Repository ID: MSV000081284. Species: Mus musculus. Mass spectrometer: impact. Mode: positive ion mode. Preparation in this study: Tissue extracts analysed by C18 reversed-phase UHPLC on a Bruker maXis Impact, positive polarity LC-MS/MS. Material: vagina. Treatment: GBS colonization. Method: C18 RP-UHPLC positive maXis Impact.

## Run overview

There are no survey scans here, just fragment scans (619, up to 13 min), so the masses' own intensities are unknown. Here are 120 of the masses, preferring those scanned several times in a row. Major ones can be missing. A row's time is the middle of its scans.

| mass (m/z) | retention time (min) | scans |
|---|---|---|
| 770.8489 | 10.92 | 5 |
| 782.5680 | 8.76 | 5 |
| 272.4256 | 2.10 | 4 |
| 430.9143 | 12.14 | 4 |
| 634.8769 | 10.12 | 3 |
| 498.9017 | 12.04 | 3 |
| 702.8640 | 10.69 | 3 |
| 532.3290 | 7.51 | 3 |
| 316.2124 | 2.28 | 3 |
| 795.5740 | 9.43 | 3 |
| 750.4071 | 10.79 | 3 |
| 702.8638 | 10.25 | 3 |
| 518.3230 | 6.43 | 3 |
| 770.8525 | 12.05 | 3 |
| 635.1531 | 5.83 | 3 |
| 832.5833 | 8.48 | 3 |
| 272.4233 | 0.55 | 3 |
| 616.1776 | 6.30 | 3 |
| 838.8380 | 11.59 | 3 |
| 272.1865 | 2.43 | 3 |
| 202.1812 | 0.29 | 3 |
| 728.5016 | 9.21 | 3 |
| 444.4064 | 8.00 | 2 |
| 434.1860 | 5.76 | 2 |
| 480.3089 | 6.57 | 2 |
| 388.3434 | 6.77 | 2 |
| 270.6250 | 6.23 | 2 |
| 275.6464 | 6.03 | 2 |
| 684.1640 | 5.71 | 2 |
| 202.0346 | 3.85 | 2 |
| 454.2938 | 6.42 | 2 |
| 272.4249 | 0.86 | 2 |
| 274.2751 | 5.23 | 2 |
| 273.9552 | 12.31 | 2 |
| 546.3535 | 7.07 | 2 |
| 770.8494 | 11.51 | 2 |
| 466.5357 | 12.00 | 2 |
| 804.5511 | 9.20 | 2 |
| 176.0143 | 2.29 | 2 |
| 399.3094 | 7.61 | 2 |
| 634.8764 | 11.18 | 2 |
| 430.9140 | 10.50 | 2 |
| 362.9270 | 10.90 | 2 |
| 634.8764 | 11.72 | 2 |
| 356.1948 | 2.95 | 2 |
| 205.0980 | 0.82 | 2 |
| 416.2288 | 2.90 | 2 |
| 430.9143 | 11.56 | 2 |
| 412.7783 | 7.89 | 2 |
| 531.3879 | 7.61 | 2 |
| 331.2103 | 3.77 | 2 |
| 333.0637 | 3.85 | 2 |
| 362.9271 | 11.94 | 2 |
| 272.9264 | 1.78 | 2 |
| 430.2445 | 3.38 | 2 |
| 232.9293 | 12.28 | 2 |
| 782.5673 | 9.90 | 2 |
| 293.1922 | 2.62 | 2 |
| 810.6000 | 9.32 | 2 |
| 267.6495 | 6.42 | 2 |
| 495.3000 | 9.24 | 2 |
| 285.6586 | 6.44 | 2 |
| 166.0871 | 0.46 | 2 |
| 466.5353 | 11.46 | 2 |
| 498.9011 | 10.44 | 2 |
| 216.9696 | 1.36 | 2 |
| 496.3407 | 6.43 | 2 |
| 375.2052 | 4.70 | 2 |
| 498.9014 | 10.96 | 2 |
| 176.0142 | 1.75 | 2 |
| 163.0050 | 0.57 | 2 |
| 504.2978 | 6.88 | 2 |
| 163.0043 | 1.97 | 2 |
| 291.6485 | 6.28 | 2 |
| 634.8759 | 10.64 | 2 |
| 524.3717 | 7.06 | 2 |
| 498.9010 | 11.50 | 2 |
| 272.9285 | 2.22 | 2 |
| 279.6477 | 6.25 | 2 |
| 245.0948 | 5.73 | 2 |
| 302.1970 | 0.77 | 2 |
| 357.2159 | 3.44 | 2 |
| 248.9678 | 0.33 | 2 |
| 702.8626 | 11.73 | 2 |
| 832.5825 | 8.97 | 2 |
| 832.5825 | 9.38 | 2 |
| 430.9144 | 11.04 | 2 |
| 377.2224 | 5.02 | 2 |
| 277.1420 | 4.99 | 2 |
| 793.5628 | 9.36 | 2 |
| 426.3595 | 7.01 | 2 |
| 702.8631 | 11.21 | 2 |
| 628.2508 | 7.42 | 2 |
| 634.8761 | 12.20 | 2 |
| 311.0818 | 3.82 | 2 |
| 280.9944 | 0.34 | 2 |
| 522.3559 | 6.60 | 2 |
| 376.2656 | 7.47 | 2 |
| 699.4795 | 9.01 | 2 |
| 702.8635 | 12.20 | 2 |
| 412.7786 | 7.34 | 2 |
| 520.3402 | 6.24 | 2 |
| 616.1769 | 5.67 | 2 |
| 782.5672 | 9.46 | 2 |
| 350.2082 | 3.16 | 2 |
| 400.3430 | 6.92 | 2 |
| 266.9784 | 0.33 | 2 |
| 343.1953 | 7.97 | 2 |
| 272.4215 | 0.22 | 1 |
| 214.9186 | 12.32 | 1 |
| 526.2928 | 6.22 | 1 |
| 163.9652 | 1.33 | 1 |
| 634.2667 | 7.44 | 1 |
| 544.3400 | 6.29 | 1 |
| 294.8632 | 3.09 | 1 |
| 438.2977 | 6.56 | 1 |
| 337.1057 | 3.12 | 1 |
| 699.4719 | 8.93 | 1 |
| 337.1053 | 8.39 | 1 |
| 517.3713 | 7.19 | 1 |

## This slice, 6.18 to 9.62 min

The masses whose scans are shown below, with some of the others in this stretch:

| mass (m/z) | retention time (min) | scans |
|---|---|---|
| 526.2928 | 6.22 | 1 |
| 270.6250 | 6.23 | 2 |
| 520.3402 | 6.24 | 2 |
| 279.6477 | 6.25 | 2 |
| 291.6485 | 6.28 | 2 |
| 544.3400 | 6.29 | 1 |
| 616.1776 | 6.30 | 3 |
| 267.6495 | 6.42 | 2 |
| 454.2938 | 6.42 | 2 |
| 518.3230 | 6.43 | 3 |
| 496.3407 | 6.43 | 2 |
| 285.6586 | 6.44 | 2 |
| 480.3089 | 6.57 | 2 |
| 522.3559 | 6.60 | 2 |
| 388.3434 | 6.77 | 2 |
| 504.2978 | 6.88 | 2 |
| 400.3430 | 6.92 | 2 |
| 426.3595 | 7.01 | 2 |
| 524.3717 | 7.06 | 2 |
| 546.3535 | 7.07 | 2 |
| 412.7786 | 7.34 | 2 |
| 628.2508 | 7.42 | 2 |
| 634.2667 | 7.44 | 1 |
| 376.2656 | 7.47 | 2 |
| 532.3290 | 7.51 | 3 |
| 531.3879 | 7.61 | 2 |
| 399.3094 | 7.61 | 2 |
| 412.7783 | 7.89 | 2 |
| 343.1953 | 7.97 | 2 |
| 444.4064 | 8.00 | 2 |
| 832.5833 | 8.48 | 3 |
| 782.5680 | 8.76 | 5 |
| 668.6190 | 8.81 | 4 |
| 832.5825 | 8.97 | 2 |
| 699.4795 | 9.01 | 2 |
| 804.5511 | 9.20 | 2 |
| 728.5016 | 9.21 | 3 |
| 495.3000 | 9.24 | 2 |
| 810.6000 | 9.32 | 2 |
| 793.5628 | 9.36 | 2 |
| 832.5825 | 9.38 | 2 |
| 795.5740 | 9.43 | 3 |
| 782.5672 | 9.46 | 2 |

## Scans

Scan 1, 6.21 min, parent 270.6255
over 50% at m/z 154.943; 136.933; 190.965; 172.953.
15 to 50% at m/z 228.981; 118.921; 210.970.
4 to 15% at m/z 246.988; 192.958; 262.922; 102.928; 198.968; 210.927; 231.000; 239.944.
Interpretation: Likely inorganic or metal-containing ion. (p = 0.80)

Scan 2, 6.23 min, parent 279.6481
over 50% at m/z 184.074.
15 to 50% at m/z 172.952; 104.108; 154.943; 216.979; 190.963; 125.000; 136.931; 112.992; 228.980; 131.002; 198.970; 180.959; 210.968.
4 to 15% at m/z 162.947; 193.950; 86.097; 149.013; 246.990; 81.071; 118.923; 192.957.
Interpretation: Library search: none. No confident formula.

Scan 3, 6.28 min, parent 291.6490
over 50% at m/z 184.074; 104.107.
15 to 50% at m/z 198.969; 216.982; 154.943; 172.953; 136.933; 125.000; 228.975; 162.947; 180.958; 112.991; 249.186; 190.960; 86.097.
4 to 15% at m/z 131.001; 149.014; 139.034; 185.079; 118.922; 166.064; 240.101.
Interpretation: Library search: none. No confident formula.

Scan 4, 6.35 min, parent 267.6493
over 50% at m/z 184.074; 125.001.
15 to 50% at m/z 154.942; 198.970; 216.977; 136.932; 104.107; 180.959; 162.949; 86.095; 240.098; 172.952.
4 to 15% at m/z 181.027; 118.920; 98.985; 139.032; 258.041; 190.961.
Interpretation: Likely inorganic or metal-containing ion. This scan alone may not settle the call. (p = 0.50)

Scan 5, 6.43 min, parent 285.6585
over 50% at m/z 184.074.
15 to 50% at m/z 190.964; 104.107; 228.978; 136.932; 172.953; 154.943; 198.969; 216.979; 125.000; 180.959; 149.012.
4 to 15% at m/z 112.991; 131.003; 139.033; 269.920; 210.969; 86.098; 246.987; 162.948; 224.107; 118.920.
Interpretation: Likely inorganic or metal-containing ion. This scan alone may not settle the call. (p = 0.77)

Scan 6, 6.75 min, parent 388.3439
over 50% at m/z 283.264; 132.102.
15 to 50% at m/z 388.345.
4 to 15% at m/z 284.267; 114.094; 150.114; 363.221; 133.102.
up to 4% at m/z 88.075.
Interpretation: [M+H]+ of C22H45NO4; probably 2-[bis(2-hydroxyethyl)amino]ethyl hexadecanoate, CCCCCCCCCCCCCCCC(=O)OCCN(CCO)CCO or a near isomer. (p = 0.71).
Peak formulas, by exact mass: 388.345 C22H46NO4+ (precursor) | 283.264 C18H35O2+ | 150.114 C6H16NO3+ | 133.102 C10H13+ | 132.102 C6H14NO2+

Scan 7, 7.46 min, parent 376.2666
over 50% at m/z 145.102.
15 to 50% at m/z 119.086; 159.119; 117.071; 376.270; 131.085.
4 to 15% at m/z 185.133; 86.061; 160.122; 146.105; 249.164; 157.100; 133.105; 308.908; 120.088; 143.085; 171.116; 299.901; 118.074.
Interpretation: C26H34NO+; most likely C26H33NO as [M+H]+. No structure assigned. (p = 0.88).
Peak formulas, by exact mass: 249.164 C19H21+ | 185.133 C14H17+ | 159.119 C12H15+ | 145.102 C11H13+ | 143.085 C11H11+ | 131.085 C10H11+ | 119.086 C9H11+ | 117.071 C9H9+ | 86.061 C4H8NO+

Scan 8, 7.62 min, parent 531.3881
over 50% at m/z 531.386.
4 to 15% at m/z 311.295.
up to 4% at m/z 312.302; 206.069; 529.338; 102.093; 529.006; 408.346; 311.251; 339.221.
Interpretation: Ion formula probably C27H56NaO8+. This ion alone may not settle the call. (p = 0.72).
Peak formulas, by exact mass: 531.386 C27H56NaO8+ (precursor) | 311.295 C20H39O2+

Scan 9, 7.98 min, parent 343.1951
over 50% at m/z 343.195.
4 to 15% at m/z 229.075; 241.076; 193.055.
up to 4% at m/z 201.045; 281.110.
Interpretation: Probably not a sample metabolite as such: calcium adduct ion, CaC17H34NOCl+. (p = 0.52)

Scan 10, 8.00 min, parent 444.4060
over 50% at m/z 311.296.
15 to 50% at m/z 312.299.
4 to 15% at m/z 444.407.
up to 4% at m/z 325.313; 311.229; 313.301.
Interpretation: Ion formula probably C26H54NO4+. (p = 0.68).
Structure candidates for C26H54NO4 [M]+, most likely first: CCCCCCCCCCCCCCCCCC(=O)OCC[N+](C)(C)CCOCCO (in silico) 0.11 | not listed 0.89
Peak formulas, by exact mass: 444.407 C26H54NO4+ (precursor) | 311.296 C20H39O2+

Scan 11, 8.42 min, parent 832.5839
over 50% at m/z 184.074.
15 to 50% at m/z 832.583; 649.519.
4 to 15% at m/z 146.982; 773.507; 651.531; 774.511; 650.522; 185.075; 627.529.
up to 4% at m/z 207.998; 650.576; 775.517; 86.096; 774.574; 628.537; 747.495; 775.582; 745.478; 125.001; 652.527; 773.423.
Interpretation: Ion formula probably C46H84NNaO8P+. (p = 0.61).
Peak formulas, by exact mass: 832.583 C46H84NNaO8P+ (precursor) | 774.511 C42H74NNaO8P+ (loss of C4H10) | 773.507 C43H75NaO8P+ (loss of C3H9N) | 146.982 C2H5NaO4P+

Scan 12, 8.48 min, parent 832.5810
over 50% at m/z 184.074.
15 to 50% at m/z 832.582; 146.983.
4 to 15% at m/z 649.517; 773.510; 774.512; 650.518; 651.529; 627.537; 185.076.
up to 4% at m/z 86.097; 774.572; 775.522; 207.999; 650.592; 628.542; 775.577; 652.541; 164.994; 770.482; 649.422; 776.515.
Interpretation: Ion formula probably C46H84NNaO8P+. (p = 0.61). Class: Glycerophospholipids.
Peak formulas, by exact mass: 832.582 C46H84NNaO8P+ (precursor) | 774.512 C42H74NNaO8P+ (loss of C4H10) | 773.510 C43H75NaO8P+ (loss of C3H9N) | 146.983 C2H5NaO4P+

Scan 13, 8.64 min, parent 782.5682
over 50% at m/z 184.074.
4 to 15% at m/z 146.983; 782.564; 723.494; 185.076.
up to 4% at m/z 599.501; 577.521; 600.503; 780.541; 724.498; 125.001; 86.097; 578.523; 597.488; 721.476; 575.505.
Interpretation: Ion formula probably C44H81NO8P+. (p = 0.70). Class: Glycerophospholipids.
Peak formulas, by exact mass: 782.564 C44H81NO8P+ (precursor) | 723.494 C41H72O8P+ (loss of C3H9N) | 184.074 C5H15NO4P+

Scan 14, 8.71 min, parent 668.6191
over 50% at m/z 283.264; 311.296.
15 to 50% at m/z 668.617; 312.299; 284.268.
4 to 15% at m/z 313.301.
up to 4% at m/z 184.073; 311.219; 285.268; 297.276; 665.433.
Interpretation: Ion formula probably C41H82NO5+.
Peak formulas, by exact mass: 668.617 C41H82NO5+ (precursor) | 311.296 C20H39O2+ | 283.264 C18H35O2+

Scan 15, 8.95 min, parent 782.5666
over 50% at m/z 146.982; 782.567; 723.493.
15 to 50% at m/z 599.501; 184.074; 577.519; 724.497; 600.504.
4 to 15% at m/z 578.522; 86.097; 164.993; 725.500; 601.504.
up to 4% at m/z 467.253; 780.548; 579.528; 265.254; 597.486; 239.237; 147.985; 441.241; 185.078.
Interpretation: Likely the lipid PC 34:1 (C42H82NO8P, [M+Na]+). (p = 0.85).
Peak formulas, by exact mass: 782.567 C42H82NNaO8P+ (precursor) | 723.493 C39H73NaO8P+ (loss of C3H9N) | 164.993 C2H7NaO5P+ | 146.982 C2H5NaO4P+ | 86.097 C5H12N+

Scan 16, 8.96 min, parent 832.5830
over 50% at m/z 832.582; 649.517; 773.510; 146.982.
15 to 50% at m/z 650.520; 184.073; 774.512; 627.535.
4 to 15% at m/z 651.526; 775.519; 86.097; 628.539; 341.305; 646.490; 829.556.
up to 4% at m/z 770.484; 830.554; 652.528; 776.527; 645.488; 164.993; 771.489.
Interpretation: Ion formula probably C46H84NNaO8P+. (p = 0.61). Class: Glycerophospholipids.
Peak formulas, by exact mass: 832.582 C46H84NNaO8P+ (precursor) | 775.519 C42H75NNaO8P+• | 774.512 C42H74NNaO8P+ (loss of C4H10) | 773.510 C43H75NaO8P+ (loss of C3H9N) | 341.305 C21H41O3+ | 146.982 C2H5NaO4P+ | 86.097 C5H12N+

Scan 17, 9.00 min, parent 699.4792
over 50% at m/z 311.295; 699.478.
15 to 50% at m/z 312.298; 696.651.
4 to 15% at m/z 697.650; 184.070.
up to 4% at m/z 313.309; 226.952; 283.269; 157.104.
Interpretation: Ion formula probably C38H69NO8P+. What was isolated is the M+1 isotope of that ion. (p = 0.64)

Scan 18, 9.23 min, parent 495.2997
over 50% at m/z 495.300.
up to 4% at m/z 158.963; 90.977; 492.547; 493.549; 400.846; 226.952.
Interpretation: The ion is C29H45NaO3P+. This ion alone may not settle the call.

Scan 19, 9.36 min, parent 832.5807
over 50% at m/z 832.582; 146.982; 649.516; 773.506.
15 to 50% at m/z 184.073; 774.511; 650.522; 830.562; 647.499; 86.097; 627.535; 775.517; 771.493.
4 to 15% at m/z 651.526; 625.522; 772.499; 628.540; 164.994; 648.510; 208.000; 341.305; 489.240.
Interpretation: Ion formula probably C46H84NNaO8P+. (p = 0.61).
Peak formulas, by exact mass: 832.582 C46H84NNaO8P+ (precursor) | 774.511 C42H74NNaO8P+ (loss of C4H10) | 628.540 C35H76NNaO4P+ | 489.240 C25H39NaO6P+ | 341.305 C21H41O3+ | 208.000 C3H8NNaO6P+ | 146.982 C2H5NaO4P+ | 86.097 C5H12N+

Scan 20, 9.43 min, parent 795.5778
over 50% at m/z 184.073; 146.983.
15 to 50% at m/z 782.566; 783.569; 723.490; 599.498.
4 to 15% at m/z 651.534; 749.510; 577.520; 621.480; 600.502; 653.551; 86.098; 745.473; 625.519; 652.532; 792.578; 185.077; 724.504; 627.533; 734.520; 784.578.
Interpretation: Ion formula probably C45H81NO8P+.

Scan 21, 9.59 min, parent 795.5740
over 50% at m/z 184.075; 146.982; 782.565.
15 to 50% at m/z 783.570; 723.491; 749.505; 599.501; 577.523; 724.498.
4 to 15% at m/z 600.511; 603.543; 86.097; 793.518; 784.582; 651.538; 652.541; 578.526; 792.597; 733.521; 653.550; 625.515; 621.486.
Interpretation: Ion formula probably C45H81NO8P+. What was isolated is the M+1 isotope of that ion.

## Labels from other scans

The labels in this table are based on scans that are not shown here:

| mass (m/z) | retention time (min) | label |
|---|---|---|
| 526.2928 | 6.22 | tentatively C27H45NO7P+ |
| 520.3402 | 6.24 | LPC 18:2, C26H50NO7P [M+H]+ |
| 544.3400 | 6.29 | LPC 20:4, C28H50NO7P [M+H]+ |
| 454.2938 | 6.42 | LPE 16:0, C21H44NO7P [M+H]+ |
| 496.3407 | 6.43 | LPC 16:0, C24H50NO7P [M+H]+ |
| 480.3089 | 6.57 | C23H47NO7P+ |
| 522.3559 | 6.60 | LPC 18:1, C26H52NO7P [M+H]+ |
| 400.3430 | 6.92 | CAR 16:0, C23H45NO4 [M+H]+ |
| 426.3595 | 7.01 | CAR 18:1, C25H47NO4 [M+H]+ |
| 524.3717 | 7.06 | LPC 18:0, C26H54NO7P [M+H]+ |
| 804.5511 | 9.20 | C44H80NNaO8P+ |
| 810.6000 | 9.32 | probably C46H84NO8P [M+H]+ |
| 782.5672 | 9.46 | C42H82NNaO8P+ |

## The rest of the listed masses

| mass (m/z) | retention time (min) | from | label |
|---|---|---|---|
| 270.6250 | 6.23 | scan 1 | probably an inorganic or metal-containing ion |
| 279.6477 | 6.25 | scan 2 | unassigned |
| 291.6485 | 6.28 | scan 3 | unassigned |
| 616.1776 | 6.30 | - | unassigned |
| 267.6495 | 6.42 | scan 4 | probably an inorganic or metal-containing ion |
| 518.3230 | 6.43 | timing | probably [M+Na]+ of the molecule that gives 496.3407 (LPC 16:0) |
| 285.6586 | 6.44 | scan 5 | probably an inorganic or metal-containing ion |
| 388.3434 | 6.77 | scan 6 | likely 2-[bis(2-hydroxyethyl)amino]ethyl hexadecanoate or an isomer, C22H45NO4 [M+H]+, usually a lab contaminant |
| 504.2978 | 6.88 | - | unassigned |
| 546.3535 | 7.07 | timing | probably [M+Na]+ of the molecule that gives 524.3717 (LPC 18:0) |
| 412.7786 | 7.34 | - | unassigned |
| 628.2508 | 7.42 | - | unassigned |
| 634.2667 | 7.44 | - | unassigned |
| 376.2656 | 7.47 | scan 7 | probably C26H33NO [M+H]+ |
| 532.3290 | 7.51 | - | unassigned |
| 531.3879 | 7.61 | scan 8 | tentatively C27H56NaO8+ |
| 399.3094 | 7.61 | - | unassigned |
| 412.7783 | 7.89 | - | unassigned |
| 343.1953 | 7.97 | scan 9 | probably a calcium adduct ion |
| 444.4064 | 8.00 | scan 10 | tentatively C26H54NO4+ |
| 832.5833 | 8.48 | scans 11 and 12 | tentatively C46H84NNaO8P+ |
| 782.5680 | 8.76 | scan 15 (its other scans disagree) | likely PC 34:1, C42H82NO8P [M+Na]+ |
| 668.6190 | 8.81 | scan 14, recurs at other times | tentatively C41H82NO5+ (perhaps background, or a peak's tail) |
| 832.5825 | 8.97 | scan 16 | tentatively C46H84NNaO8P+ |
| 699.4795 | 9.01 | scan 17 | perhaps an isotope peak of C38H69NO8P+ |
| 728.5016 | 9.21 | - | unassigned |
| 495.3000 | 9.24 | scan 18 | probably C29H45NaO3P+ |
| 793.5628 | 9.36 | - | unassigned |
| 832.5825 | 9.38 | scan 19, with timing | probably [M+Na]+ of the molecule that gives 810.6000 (C46H84NO8P) |
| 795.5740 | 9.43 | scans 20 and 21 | perhaps an isotope peak of C45H81NO8P+ |

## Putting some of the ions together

- At 6.43 min, 2 masses probably come from one molecule, LPC 16:0 (C24H50NO7P): 496.3407 [M+H]+ and 518.3230 [M+Na]+.
- At 7.06 min, 2 masses probably come from one molecule, LPC 18:0 (C26H54NO7P): 524.3717 [M+H]+ and 546.3535 [M+Na]+.
- At 9.32 min, 2 masses probably come from one molecule, C46H84NO8P: 810.6000 [M+H]+ and 832.5825 [M+Na]+.